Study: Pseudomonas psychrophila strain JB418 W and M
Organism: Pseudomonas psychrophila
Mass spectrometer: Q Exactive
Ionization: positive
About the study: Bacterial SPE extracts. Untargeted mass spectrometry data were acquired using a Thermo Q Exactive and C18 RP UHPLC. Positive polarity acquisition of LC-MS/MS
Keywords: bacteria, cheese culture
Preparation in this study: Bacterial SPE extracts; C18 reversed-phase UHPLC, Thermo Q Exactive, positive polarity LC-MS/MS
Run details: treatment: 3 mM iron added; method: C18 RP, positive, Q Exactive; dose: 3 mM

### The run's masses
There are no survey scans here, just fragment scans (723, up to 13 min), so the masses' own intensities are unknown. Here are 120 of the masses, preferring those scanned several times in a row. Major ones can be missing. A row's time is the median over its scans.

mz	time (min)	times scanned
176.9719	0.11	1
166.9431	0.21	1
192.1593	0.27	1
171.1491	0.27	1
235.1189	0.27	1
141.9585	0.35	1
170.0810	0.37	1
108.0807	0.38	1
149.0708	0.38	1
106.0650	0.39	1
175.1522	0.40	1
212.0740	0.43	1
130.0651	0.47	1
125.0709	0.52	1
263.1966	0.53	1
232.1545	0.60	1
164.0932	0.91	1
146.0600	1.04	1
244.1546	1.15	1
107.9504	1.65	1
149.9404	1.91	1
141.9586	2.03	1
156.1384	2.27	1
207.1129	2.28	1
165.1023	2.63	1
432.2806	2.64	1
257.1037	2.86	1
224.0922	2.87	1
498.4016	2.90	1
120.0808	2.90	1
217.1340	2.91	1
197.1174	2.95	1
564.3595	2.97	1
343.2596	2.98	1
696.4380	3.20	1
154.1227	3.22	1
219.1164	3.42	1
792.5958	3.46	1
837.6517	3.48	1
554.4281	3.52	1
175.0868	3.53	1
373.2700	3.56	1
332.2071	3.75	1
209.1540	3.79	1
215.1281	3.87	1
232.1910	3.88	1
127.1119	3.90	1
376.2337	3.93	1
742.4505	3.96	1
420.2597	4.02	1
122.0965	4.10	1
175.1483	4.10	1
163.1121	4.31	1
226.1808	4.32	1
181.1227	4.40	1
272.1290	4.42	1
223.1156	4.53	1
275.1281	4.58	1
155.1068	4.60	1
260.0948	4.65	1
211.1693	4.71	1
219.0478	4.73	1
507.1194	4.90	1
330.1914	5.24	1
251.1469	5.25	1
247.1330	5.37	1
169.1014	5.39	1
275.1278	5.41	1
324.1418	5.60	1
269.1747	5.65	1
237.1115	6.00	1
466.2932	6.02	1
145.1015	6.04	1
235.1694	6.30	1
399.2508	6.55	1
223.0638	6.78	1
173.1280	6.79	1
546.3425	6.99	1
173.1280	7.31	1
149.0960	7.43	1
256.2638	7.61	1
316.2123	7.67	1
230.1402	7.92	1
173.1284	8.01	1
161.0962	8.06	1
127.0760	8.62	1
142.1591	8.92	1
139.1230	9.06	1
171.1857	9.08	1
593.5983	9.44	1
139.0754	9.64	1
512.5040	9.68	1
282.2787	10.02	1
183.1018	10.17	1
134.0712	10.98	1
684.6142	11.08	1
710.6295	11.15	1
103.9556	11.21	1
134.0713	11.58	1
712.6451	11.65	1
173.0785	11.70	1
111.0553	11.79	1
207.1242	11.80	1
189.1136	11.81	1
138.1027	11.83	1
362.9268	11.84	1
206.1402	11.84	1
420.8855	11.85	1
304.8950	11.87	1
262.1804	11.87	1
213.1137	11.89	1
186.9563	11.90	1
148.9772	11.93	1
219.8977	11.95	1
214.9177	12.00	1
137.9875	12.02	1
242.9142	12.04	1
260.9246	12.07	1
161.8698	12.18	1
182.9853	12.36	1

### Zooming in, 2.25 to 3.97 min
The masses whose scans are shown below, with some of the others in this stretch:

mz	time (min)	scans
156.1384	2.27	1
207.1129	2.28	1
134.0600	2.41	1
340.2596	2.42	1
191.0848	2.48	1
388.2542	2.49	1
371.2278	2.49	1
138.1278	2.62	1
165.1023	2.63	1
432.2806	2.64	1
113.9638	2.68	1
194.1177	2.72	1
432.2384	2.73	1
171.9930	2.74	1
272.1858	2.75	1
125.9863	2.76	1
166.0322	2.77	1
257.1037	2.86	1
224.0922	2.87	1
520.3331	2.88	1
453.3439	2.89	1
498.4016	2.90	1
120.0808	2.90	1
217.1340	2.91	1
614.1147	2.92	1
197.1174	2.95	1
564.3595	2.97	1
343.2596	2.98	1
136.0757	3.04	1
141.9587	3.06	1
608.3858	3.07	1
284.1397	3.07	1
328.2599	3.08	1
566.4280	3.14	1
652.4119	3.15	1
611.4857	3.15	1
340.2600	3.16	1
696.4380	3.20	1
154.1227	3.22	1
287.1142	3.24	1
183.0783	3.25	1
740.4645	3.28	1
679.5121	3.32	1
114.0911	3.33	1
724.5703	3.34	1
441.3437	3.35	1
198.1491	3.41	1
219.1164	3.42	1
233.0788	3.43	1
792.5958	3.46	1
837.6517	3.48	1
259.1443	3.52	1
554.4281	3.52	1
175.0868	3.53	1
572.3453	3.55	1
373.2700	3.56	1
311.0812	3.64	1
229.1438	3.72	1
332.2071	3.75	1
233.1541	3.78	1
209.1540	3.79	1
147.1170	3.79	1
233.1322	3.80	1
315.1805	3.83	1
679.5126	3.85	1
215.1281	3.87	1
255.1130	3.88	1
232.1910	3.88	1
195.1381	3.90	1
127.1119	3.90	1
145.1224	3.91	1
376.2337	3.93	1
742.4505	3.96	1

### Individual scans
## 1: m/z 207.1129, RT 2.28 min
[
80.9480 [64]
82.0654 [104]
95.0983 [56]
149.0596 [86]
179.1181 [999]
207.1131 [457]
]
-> The ion is C11H15N2O2+. Estimated probability 0.98.
Peak formulas, by exact mass:
82.0654: C5H8N+ (C6H7NO2 lost)
149.0596: C9H9O2+ (C2H6N2 lost)
179.1181: C10H15N2O+ (CO lost)
207.1131: C11H15N2O2+ precursor

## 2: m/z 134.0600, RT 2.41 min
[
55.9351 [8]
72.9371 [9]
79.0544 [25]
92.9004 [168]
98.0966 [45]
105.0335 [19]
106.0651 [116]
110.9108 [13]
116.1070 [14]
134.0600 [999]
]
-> Likely formula C8H7NO ([M+H]+, ion C8H8NO+).

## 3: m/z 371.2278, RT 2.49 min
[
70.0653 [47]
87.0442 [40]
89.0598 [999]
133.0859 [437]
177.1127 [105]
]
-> [M+H]+ of C16H34O9: Octaethylene glycol, OCCOCCOCCOCCOCCOCCOCCOCCO. Estimated probability 0.91. Likely class: Organooxygen compounds.
Peak formulas, by exact mass:
87.0442: C4H7O2+
89.0598: C4H9O2+ (piece *CCOCCO)
133.0859: C6H13O3+ (piece *CCOCCOCCO)
177.1127: C8H17O4+ (piece *CCOCCOCCOCCO)
Candidates for C16H34O9 [M+H]+, with the chance of each:
Octaethylene glycol, OCCOCCOCCOCCOCCOCCOCCOCCO (0.91)
none of these (0.09)

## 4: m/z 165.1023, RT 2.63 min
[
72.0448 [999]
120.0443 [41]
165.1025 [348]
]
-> Likely Fenuron, CN(C)C(=O)Nc1ccccc1 (C9H12N2O, [M+H]+). Estimated probability 0.86. Likely class: Benzene and substituted derivatives.
Peak formulas, by exact mass:
72.0448: C3H6NO+ (C6H7N lost)
120.0443: C7H6NO+ (C2H7N lost)
165.1025: C9H13N2O+ precursor
Candidates for C9H12N2O [M+H]+, with the chance of each:
Fenuron, CN(C)C(=O)Nc1ccccc1 (0.86)
none of these (0.14)

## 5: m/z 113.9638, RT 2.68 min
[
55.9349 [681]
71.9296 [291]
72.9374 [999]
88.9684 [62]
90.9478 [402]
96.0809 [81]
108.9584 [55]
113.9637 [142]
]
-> Reads as inorganic or metal-containing ion. Estimated probability 0.80.

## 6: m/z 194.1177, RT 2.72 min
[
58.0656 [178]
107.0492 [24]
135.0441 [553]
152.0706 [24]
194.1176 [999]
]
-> [M]+ of C11H16NO2; best candidate, uncertain: (4-carboxyphenyl)methyl-trimethylazanium, C[N+](C)(C)Cc1ccc(C(=O)O)cc1. Estimated probability 0.57.
Peak formulas, by exact mass:
58.0656: C3H8N+ (C8H8O2 lost)
107.0492: C7H7O+ (C4H9NO lost)
135.0441: C8H7O2+ (C3H9N lost)
152.0706: C8H10NO2+ (C3H6 lost)
194.1176: C11H16NO2+ precursor
Candidates for C11H16NO2 [M]+, with the chance of each:
(4-carboxyphenyl)methyl-trimethylazanium, C[N+](C)(C)Cc1ccc(C(=O)O)cc1 (0.57)
(3-carboxyphenyl)methyl-trimethylazanium, C[N+](C)(C)Cc1cccc(C(=O)O)c1 (0.06)
none of these (0.37)

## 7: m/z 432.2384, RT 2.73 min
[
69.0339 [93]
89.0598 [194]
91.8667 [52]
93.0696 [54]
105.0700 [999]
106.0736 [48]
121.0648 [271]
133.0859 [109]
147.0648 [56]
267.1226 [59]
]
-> Likely formula C24H30O6 ([M+NH4]+, ion C24H34NO6+). Estimated probability 0.73.
Peak formulas, by exact mass:
69.0339: C4H5O+
93.0696: C7H9+
105.0700: C8H9+
121.0648: C8H9O+
147.0648: C6H11O4+
267.1226: C14H19O5+ (C10H15NO lost)
Candidates for C24H30O6 [M+NH4]+, with the chance of each:
Cc1ccc(C2OC3COC(c4ccc(C(C)C)cc4)OC3C(C(O)CO)O2)cc1 (in silico) (0.11)
none of these (0.89)

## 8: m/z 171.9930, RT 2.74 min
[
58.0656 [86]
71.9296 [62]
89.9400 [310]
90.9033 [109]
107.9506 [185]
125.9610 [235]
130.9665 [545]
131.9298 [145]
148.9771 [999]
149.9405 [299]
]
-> Reads as inorganic or metal-containing ion. Estimated probability 0.80.

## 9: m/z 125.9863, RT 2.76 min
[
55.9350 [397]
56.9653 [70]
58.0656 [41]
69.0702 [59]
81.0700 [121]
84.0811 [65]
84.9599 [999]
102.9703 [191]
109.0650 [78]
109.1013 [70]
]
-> No annotation.

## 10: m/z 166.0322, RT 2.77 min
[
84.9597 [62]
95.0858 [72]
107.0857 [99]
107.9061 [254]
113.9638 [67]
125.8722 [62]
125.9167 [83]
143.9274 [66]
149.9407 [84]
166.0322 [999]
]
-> Reads as inorganic or metal-containing ion. Estimated probability 0.65.

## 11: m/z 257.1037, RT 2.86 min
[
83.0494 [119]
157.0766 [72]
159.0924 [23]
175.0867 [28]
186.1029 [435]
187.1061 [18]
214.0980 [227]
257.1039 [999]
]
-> [M+H]+ of C13H12N4O2; best candidate, uncertain: Lumiflavin, Cc1cc2nc3c(O)nc(=O)nc-3n(C)c2cc1C. Estimated probability 0.56.
Peak formulas, by exact mass:
83.0494: C5H7O+ (C8H6N4O lost)
157.0766: C10H9N2+ (C3H4N2O2 lost)
159.0924: C10H11N2+ (C3H2N2O2 lost)
175.0867: C10H11N2O+ (C3H2N2O lost)
186.1029: C11H12N3+ (C2HNO2 lost)
214.0980: C12H12N3O+ (HNCO lost)
257.1039: C13H13N4O2+ precursor
Candidates for C13H12N4O2 [M+H]+, with the chance of each:
Lumiflavin, Cc1cc2nc3c(O)nc(=O)nc-3n(C)c2cc1C (0.56)
1,7,8-trimethylbenzo[g]pteridine-2,4-dione, Cc1cc2nc3c(=O)[nH]c(=O)n(C)c3nc2cc1C (0.14)
none of these (0.30)

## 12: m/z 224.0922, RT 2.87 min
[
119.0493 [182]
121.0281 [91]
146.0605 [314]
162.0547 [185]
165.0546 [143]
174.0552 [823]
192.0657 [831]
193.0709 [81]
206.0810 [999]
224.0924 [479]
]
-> Likely formula C11H13NO4 ([M+H]+, ion C11H14NO4+). Estimated probability 0.94.
Peak formulas, by exact mass:
119.0493: C8H7O+ (C3H7NO3 lost)
121.0281: C7H5O2+ (C4H9NO2 lost)
146.0605: C9H8NO+ (C2H6O3 lost)
162.0547: C9H8NO2+ (C2H6O2 lost)
165.0546: C9H9O3+ (C2H5NO lost)
174.0552: C10H8NO2+
192.0657: C10H10NO3+ (CH4O lost)
206.0810: C11H12NO3+ (H2O lost)
224.0924: C11H14NO4+ precursor
Candidates for C11H13NO4 [M+H]+, with the chance of each:
COC(=O)C1=CNC2OCC3(O)C=CC1C23 (0.23)
COC(=O)C(CO)N=Cc1ccc(O)cc1 (0.09)
COC(=O)C(CO)N=Cc1ccccc1O (0.05)
none of these (0.63)

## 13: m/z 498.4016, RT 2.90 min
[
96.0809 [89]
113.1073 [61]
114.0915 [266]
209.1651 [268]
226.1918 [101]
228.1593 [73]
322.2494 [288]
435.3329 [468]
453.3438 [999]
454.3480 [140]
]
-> Mass differences fit C2H7N to 453.3438. Tentative formulas, best first: C26H52N5O4+ 0.59. If right, neutral C26H51N5O4, [M+H]+. Assuming C26H52N5O4+: peaks explained: 453.3438 C24H45N4O4+, 435.3329 C24H43N4O3+, 322.2494 C18H32N3O2+, 228.1593 C12H22NO3+, 226.1918 C12H24N3O+, 209.1651 C12H21N2O+, 114.0915 C6H12NO+, 113.1073 C6H13N2+, 96.0809 C6H10N+.

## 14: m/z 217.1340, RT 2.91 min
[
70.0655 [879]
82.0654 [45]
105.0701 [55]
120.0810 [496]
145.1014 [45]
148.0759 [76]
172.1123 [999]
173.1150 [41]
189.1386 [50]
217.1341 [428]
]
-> Likely formula C13H16N2O ([M+H]+, ion C13H17N2O+). Estimated probability 0.75.
Peak formulas, by exact mass:
70.0655: C4H8N+ (C9H9NO lost)
82.0654: C5H8N+ (C8H9NO lost)
105.0701: C8H9+ (C5H8N2O lost)
120.0810: C8H10N+ (C5H7NO lost)
145.1014: C11H13+ (C2H4N2O lost)
148.0759: C9H10NO+ (C4H7N lost)
172.1123: C12H14N+ (CH3NO lost)
189.1386: C12H17N2+ (CO lost)
217.1341: C13H17N2O+ precursor

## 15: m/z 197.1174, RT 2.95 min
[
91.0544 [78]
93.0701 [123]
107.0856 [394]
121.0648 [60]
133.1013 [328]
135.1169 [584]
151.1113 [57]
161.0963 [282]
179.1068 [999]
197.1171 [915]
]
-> Putatively Loliolide (C11H16O3, [M+H]+): CC1(C)CC(O)CC2(C)OC(=O)C=C12.
Peak formulas, by exact mass:
91.0544: C7H7+ (C4H10O3 lost)
93.0701: C7H9+ (C4H8O3 lost)
107.0856: C8H11+ (C3H6O3 lost)
121.0648: C8H9O+ (C3H8O2 lost)
133.1013: C10H13+ (CH2O2 + H2O lost)
135.1169: C10H15+ (CH2O3 lost)
151.1113: C10H15O+ (CH2O2 lost)
161.0963: C11H13O+ (2 H2O lost)
179.1068: C11H15O2+ (H2O lost)
197.1171: C11H17O3+ precursor

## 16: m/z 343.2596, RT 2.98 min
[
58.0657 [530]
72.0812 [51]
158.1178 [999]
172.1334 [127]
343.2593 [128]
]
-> Ion C18H35N2O4+; neutral C18H34N2O4, RDBE 3; structure open.
Peak formulas, by exact mass:
58.0657: C3H8N+
72.0812: C4H10N+
158.1178: C8H16NO2+ (C10H19NO2 lost)
172.1334: C9H18NO2+ (C9H17NO2 lost)
343.2593: C18H35N2O4+ precursor

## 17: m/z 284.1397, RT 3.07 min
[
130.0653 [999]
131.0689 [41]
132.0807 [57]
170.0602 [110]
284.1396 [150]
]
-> Level 2: cyclo(L-Trp-L-Pro) | C16H17N3O2 | [M+H]+ | O=C1NC(Cc2c[nH]c3ccccc23)C(=O)N2CCCC12.
Peak formulas, by exact mass:
130.0653: C9H8N+ indolylmethyl (quinolinium)
132.0807: C9H10N+ (piece *Cc1c[nH]c2ccccc12)
170.0602: C11H8NO+ (C5H10N2O lost)
284.1396: C16H18N3O2+ precursor

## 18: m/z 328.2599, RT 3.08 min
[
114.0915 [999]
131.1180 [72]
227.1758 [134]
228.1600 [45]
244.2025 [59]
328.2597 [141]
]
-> Likely formula C17H33N3O3 ([M+H]+, ion C17H34N3O3+). Estimated probability 0.93. Likely class: Fatty Acyls.
Peak formulas, by exact mass:
114.0915: C6H12NO+
131.1180: C6H15N2O+ (C11H19NO2 lost)
227.1758: C12H23N2O2+ (C5H11NO lost)
228.1600: C12H22NO3+ (C5H12N2 lost)
244.2025: C12H26N3O2+ (C5H8O lost)
328.2597: C17H34N3O3+ precursor
Candidates for C17H33N3O3 [M+H]+, with the chance of each:
CCCCC(=O)NCCCCCC(=O)NCCCCCC(N)=O (in silico) (0.15)
none of these (0.85)

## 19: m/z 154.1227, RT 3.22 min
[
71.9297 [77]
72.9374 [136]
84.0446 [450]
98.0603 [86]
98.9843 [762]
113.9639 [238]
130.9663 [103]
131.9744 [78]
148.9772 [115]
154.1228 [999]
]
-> Best ion formula, uncertain: C9H16NO+.

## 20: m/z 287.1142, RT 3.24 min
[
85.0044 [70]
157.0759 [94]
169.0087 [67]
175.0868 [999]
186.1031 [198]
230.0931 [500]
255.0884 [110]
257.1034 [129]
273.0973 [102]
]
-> Likely formula C14H14N4O3 ([M+H]+, ion C14H15N4O3+). Estimated probability 0.96.
Peak formulas, by exact mass:
157.0759: C10H9N2+ (C4H6N2O3 lost)
175.0868: C10H11N2O+ (C4H4N2O2 lost)
186.1031: C11H12N3+ (C3H3NO3 lost)
230.0931: C12H12N3O2+ (C2H3NO lost)
255.0884: C13H11N4O2+ (CH4O lost)
257.1034: C13H13N4O2+ (CH2O lost)
Candidates for C14H14N4O3 [M+H]+, with the chance of each:
10-(methoxymethyl)-7,8-dimethylbenzo[g]pteridine-2,4-dione, COCn1c2nc(=O)[nH]c(=O)c-2nc2cc(C)c(C)cc21 (0.32)
10-(2-hydroxyethyl)-7,8-dimethylbenzo[g]pteridine-2,4-dione, Cc1cc2nc3c(=O)[nH]c(=O)nc-3n(CCO)c2cc1C (0.08)
COCn1c(=O)nc(O)c2nc3cc(C)c(C)cc3nc21 (in silico) (0.04)
Cc1cc2c(cc1C)[n+]([O-])c1c(=O)n(C)c(=O)nc-1n2C (0.03)
none of these (0.53)

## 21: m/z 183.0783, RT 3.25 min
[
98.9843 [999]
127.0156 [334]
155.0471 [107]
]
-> [M+H]+ of C6H15O4P: Triethyl phosphate, CCOP(=O)(OCC)OCC. Estimated probability 0.98.
Peak formulas, by exact mass:
98.9843: H4O4P+ (C6H12 lost)
127.0156: C2H8O4P+ (C4H8 lost)
155.0471: C4H12O4P+ (C2H4 lost)
Candidates for C6H15O4P [M+H]+, with the chance of each:
Triethyl phosphate, CCOP(=O)(OCC)OCC (0.98)
none of these (0.02)

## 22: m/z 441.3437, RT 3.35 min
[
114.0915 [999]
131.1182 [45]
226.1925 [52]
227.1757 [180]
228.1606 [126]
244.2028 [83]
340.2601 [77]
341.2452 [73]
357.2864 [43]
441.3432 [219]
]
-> Best ion formula, uncertain: C23H45N4O4+. Estimated probability 0.68.
Peak formulas, by exact mass:
114.0915: C6H12NO+
131.1182: C6H15N2O+
226.1925: C12H24N3O+
227.1757: C12H23N2O2+
244.2028: C12H26N3O2+ (C11H19NO2 lost)
340.2601: C18H34N3O3+ (C5H11NO lost)
357.2864: C18H37N4O3+ (C5H8O lost)
441.3432: C23H45N4O4+ precursor

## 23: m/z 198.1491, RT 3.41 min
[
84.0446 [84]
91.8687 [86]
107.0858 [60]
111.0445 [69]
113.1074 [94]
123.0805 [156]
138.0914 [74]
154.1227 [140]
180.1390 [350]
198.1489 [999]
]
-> The ion is C11H20NO2+. Estimated probability 0.93.
Peak formulas, by exact mass:
84.0446: C4H6NO+ (C7H14O lost)
107.0858: C8H11+ (C3H9NO2 lost)
111.0445: C6H7O2+ (C5H13N lost)
123.0805: C8H11O+ (C3H9NO lost)
138.0914: C8H12NO+ (C3H8O lost)
154.1227: C9H16NO+ (C2H4O lost)
180.1390: C11H18NO+ (H2O lost)
198.1489: C11H20NO2+ precursor

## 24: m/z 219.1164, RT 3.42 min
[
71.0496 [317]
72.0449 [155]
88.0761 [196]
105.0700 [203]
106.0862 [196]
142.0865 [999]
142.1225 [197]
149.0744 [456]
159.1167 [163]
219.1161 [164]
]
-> Best ion formula, uncertain: C9H19N2O2S+. Estimated probability 0.55.
Peak formulas, by exact mass:
71.0496: C4H7O+ (C5H12N2OS lost)
72.0449: C3H6NO+ (C6H13NOS lost)
88.0761: C4H10NO+ (C5H9NOS lost)
105.0700: C8H9+
106.0862: C4H12NO2+ (C5H7NS lost)
142.0865: C7H12NO2+ (C2H7NS lost)
142.1225: C8H16NO+ (CH3NOS lost)
149.0744: C5H13N2OS+ (C4H6O lost)
219.1161: C9H19N2O2S+ precursor

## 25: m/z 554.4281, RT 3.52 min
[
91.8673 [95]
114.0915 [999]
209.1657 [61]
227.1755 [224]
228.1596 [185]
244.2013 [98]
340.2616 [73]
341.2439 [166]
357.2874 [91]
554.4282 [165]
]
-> Likely formula C29H55N5O5 ([M+H]+, ion C29H56N5O5+). Estimated probability 0.94.
Peak formulas, by exact mass:
114.0915: C6H12NO+
209.1657: C12H21N2O+
227.1755: C12H23N2O2+
228.1596: C12H22NO3+
244.2013: C12H26N3O2+
341.2439: C18H33N2O4+
554.4282: C29H56N5O5+ precursor

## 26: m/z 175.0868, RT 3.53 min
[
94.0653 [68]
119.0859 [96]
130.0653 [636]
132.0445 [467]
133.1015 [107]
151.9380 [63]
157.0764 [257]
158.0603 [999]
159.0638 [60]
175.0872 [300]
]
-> The ion is C10H11N2O+. Estimated probability 1.00.
Peak formulas, by exact mass:
94.0653: C6H8N+ (C4H3NO lost)
119.0859: C9H11+ (CN2O lost)
130.0653: C9H8N+ (CH3NO lost)
132.0445: C8H6NO+ (C2H5N lost)
157.0764: C10H9N2+ (H2O lost)
158.0603: C10H8NO+ (NH3 lost)
175.0872: C10H11N2O+ precursor

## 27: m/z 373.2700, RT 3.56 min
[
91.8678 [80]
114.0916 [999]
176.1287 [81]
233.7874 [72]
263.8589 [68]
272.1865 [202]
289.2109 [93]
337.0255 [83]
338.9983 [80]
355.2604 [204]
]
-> The ion is C19H37N2O5+. Estimated probability 0.92.
Peak formulas, by exact mass:
114.0916: C6H12NO+
176.1287: C8H18NO3+ (C11H19NO2 lost)
272.1865: C14H26NO4+ (C5H11NO lost)
355.2604: C19H35N2O4+ (H2O lost)

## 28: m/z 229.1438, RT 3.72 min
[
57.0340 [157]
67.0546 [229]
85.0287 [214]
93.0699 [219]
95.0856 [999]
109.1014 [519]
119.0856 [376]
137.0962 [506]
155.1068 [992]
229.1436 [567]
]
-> Likely formula C12H20O4 ([M+H]+, ion C12H21O4+). Estimated probability 0.92.
Peak formulas, by exact mass:
57.0340: C3H5O+ (C9H16O3 lost)
67.0546: C5H7+ (C7H14O4 lost)
85.0287: C4H5O2+ (C8H16O2 lost)
93.0699: C7H9+ (C5H12O4 lost)
95.0856: C7H11+ (C5H10O4 lost)
109.1014: C8H13+ (C4H8O4 lost)
119.0856: C9H11+
137.0962: C9H13O+ (C3H8O3 lost)
155.1068: C9H15O2+ (C3H6O2 lost)
229.1436: C12H21O4+ precursor

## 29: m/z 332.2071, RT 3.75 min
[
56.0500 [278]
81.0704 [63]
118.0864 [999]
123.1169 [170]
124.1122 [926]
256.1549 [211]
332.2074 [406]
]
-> Best ion formula, uncertain: C16H30NO6+. Estimated probability 0.84.
Peak formulas, by exact mass:
56.0500: C3H6N+
81.0704: C6H9+
118.0864: C5H12NO2+
123.1169: C9H15+
124.1122: C8H14N+
256.1549: C13H22NO4+ (C3H8O2 lost)
332.2074: C16H30NO6+ precursor

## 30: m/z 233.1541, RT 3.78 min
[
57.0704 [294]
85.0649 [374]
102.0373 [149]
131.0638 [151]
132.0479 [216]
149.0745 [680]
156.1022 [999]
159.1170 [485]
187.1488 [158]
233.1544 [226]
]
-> Best ion formula, uncertain: C15H21O2+. This spectrum alone may not be enough to confirm it. Some main peaks are unassigned, so the spectrum may be mixed.

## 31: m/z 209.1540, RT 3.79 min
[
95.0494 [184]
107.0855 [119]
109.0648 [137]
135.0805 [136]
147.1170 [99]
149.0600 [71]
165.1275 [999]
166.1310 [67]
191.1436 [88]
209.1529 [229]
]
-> The ion is C13H21O2+. Estimated probability 0.99.
Peak formulas, by exact mass:
95.0494: C6H7O+ (C7H14O lost)
107.0855: C8H11+ (C5H10O2 lost)
109.0648: C7H9O+ (C6H12O lost)
135.0805: C9H11O+ (C4H10O lost)
147.1170: C11H15+ (C2H6O2 lost)
165.1275: C11H17O+ (C2H4O lost)
191.1436: C13H19O+ (H2O lost)
209.1529: C13H21O2+ precursor

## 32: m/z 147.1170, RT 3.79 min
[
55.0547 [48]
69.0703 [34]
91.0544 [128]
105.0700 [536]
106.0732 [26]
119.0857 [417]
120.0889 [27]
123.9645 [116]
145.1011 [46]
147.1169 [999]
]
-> The ion is C11H15+. Estimated probability 1.00.
Peak formulas, by exact mass:
55.0547: C4H7+ (C7H8 lost)
69.0703: C5H9+ (C6H6 lost)
91.0544: C7H7+ (C4H8 lost)
105.0700: C8H9+ (C3H6 lost)
119.0857: C9H11+ (C2H4 lost)
147.1169: C11H15+ precursor

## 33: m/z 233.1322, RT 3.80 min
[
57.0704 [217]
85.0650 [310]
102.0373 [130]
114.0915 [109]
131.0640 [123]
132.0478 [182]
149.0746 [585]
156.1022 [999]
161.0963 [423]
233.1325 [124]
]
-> Likely formula C10H20N2O2S ([M+H]+, ion C10H21N2O2S+). Estimated probability 0.95.
Peak formulas, by exact mass:
57.0704: C4H9+ (C6H12N2O2S lost)
85.0650: C5H9O+ (C5H12N2OS lost)
102.0373: C4H8NS+ (C6H13NO2 lost)
114.0915: C6H12NO+ (C4H9NOS lost)
131.0640: C5H11N2S+ (C5H10O2 lost)
132.0478: C5H10NOS+ (C5H11NO lost)
149.0746: C5H13N2OS+ (C5H8O lost)
156.1022: C8H14NO2+ (C2H7NS lost)
233.1325: C10H21N2O2S+ precursor
Candidates for C10H20N2O2S [M+H]+, with the chance of each:
CCC(C)C(=O)NCCC(=O)NCCS (in silico) (0.15)
none of these (0.85)

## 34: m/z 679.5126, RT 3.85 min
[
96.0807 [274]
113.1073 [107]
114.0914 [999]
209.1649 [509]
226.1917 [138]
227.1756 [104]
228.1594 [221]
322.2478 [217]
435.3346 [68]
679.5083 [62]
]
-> Tentatively O=C1CCCCCNC(=O)CCCCCNC(=O)CCCCCNC(=O)CCCCCNC(=O)CCCCCNC(=O)CCCCCN1 or a related isomer (C36H66N6O6, [M+H]+). Estimated probability 0.52.
Peak formulas, by exact mass:
96.0807: C6H10N+
113.1073: C6H13N2+
114.0914: C6H12NO+
209.1649: C12H21N2O+
226.1917: C12H24N3O+
227.1756: C12H23N2O2+
228.1594: C12H22NO3+
322.2478: C16H30N6O+•
679.5083: C36H67N6O6+ precursor
Candidates for C36H66N6O6 [M+H]+, with the chance of each:
O=C1CCCCCNC(=O)CCCCCNC(=O)CCCCCNC(=O)CCCCCNC(=O)CCCCCNC(=O)CCCCCN1 (0.42)
none of these (0.58)

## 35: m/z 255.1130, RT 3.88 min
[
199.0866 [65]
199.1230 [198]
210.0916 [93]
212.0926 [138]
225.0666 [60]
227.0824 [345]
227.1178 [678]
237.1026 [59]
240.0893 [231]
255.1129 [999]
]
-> Likely formula C15H14N2O2 ([M+H]+, ion C15H15N2O2+). Estimated probability 0.91.
Peak formulas, by exact mass:
199.0866: C12H11N2O+ (C3H4O lost)
199.1230: C13H15N2+ (C2O2 lost)
210.0916: C14H12NO+ (CH3NO lost)
225.0666: C13H9N2O2+ (C2H6 lost)
227.0824: C13H11N2O2+ (C2H4 lost)
227.1178: C14H15N2O+ (CO lost)
237.1026: C15H13N2O+ (H2O lost)
240.0893: C14H12N2O2+•
255.1129: C15H15N2O2+ precursor

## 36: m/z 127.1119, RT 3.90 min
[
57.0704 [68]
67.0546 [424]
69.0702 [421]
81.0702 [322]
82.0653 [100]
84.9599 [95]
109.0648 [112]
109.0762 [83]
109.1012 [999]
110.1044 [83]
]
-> Likely formula C8H14O ([M+H]+, ion C8H15O+). Estimated probability 0.84.
Peak formulas, by exact mass:
57.0704: C4H9+ (C4H6O lost)
67.0546: C5H7+ (C3H8O lost)
69.0702: C5H9+ (C3H6O lost)
81.0702: C6H9+ (C2H6O lost)
109.1012: C8H13+ (H2O lost)

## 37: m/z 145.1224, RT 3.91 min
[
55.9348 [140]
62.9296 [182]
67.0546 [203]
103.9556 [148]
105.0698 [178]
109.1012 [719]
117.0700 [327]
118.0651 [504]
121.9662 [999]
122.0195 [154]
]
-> Likely formula C8H16O2 ([M+H]+, ion C8H17O2+). Some main peaks are unassigned, so the spectrum may be mixed.

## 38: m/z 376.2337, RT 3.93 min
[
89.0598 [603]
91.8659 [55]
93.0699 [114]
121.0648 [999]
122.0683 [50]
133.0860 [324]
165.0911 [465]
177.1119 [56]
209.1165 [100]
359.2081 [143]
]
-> Likely OCCOCCOCCOCCOCCOCCOc1ccccc1 (C18H30O7, [M+NH4]+). Estimated probability 0.78. Likely class: Phenol ethers.
Peak formulas, by exact mass:
89.0598: C4H9O2+ (piece *CCOCCO)
93.0699: C7H9+
121.0648: C8H9O+ (piece *CCOc1ccccc1)
133.0860: C6H13O3+ (piece *CCOCCOCCO)
165.0911: C10H13O2+ (piece *CCOCCOc1ccccc1)
177.1119: C8H17O4+ (piece *CCOCCOCCOCCO)
Candidates for C18H30O7 [M+NH4]+, with the chance of each:
OCCOCCOCCOCCOCCOCCOc1ccccc1 (0.78)
none of these (0.22)

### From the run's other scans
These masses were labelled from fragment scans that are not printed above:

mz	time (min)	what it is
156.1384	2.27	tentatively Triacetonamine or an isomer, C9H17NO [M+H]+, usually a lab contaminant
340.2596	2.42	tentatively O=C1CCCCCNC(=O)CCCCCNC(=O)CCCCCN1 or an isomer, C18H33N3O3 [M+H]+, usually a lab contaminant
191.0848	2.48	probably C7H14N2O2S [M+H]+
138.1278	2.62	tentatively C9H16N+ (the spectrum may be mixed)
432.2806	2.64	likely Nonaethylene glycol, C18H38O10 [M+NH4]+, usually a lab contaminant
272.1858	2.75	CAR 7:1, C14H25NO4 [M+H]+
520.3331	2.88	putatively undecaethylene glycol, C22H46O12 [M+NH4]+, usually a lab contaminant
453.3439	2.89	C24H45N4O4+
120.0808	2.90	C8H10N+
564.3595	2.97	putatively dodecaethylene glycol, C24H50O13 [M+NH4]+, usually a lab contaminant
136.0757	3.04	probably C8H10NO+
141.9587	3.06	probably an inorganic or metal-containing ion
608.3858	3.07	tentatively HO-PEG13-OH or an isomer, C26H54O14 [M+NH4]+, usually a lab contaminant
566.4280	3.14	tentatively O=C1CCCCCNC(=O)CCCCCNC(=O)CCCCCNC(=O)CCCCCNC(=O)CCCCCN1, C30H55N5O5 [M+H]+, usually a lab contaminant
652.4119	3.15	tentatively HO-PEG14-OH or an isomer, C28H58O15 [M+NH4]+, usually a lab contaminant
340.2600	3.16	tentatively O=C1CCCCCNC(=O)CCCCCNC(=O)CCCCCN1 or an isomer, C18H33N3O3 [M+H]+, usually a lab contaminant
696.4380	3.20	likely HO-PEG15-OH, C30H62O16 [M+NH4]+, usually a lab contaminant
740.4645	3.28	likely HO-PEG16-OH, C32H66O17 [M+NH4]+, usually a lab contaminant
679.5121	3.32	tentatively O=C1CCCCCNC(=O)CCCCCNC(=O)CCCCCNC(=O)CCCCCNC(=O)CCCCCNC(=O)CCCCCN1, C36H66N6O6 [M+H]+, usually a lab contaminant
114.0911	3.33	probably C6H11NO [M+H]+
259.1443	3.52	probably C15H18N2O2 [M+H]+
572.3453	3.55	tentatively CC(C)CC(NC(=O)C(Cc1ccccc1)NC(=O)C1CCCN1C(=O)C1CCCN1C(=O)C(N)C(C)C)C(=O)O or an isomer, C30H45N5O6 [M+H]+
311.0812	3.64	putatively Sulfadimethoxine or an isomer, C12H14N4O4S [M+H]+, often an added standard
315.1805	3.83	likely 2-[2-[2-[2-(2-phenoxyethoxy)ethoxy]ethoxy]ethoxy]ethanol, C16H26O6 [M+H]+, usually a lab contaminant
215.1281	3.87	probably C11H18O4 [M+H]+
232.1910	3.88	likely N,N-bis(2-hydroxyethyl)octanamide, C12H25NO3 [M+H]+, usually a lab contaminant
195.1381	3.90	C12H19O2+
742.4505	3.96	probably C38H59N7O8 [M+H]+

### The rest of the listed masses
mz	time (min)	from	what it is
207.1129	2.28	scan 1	C11H15N2O2+
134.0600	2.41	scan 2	probably C8H7NO [M+H]+
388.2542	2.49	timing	probably [M+NH4]+ of the molecule that gives 371.2278 (Octaethylene glycol), usually a lab contaminant
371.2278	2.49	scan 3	Octaethylene glycol, C16H34O9 [M+H]+, usually a lab contaminant
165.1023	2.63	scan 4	likely Fenuron, C9H12N2O [M+H]+
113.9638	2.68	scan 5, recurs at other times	probably an inorganic or metal-containing ion (perhaps background, or a peak's tail)
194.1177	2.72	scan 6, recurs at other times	tentatively (4-carboxyphenyl)methyl-trimethylazanium, C11H16NO2 [M]+, usually a lab contaminant (perhaps background, or a peak's tail)
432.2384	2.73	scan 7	probably C24H30O6 [M+NH4]+
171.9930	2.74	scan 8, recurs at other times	probably an inorganic or metal-containing ion (perhaps background, or a peak's tail)
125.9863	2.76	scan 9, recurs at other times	unknown (perhaps background, or a peak's tail)
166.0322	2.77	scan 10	probably an inorganic or metal-containing ion
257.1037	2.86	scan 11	tentatively Lumiflavin, C13H12N4O2 [M+H]+
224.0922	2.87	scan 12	probably C11H13NO4 [M+H]+
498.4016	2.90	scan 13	unknown
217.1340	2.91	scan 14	probably C13H16N2O [M+H]+
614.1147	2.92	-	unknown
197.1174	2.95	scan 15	putatively Loliolide, C11H16O3 [M+H]+
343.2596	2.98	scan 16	C18H35N2O4+
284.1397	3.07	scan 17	putatively cyclo(L-Trp-L-Pro), C16H17N3O2 [M+H]+
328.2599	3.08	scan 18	probably C17H33N3O3 [M+H]+
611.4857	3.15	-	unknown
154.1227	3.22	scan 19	tentatively C9H16NO+
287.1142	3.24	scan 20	probably C14H14N4O3 [M+H]+
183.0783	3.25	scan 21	Triethyl phosphate, C6H15O4P [M+H]+, usually a lab contaminant
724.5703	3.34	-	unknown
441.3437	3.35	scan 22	tentatively C23H45N4O4+
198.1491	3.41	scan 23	C11H20NO2+
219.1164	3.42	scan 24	tentatively C9H19N2O2S+
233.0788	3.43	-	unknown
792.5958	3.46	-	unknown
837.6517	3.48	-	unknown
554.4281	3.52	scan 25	probably C29H55N5O5 [M+H]+
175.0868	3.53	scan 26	C10H11N2O+
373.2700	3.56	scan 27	C19H37N2O5+
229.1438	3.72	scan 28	probably C12H20O4 [M+H]+
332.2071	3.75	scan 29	tentatively C16H30NO6+
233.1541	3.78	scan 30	tentatively C15H21O2+ (the spectrum may be mixed)
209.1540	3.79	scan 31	C13H21O2+
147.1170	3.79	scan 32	C11H15+
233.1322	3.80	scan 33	probably C10H20N2O2S [M+H]+
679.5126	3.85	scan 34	tentatively O=C1CCCCCNC(=O)CCCCCNC(=O)CCCCCNC(=O)CCCCCNC(=O)CCCCCNC(=O)CCCCCN1 or an isomer, C36H66N6O6 [M+H]+, usually a lab contaminant
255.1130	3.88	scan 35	probably C15H14N2O2 [M+H]+
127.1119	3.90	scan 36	probably C8H14O [M+H]+
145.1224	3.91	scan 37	probably C8H16O2 [M+H]+ (the spectrum may be mixed)
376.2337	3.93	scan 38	likely OCCOCCOCCOCCOCCOCCOc1ccccc1, C18H30O7 [M+NH4]+, usually a lab contaminant

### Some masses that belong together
- At 2.49 min, 2 masses probably come from one molecule, Octaethylene glycol (C16H34O9), usually a lab contaminant: 371.2278 [M+H]+ and 388.2542 [M+NH4]+.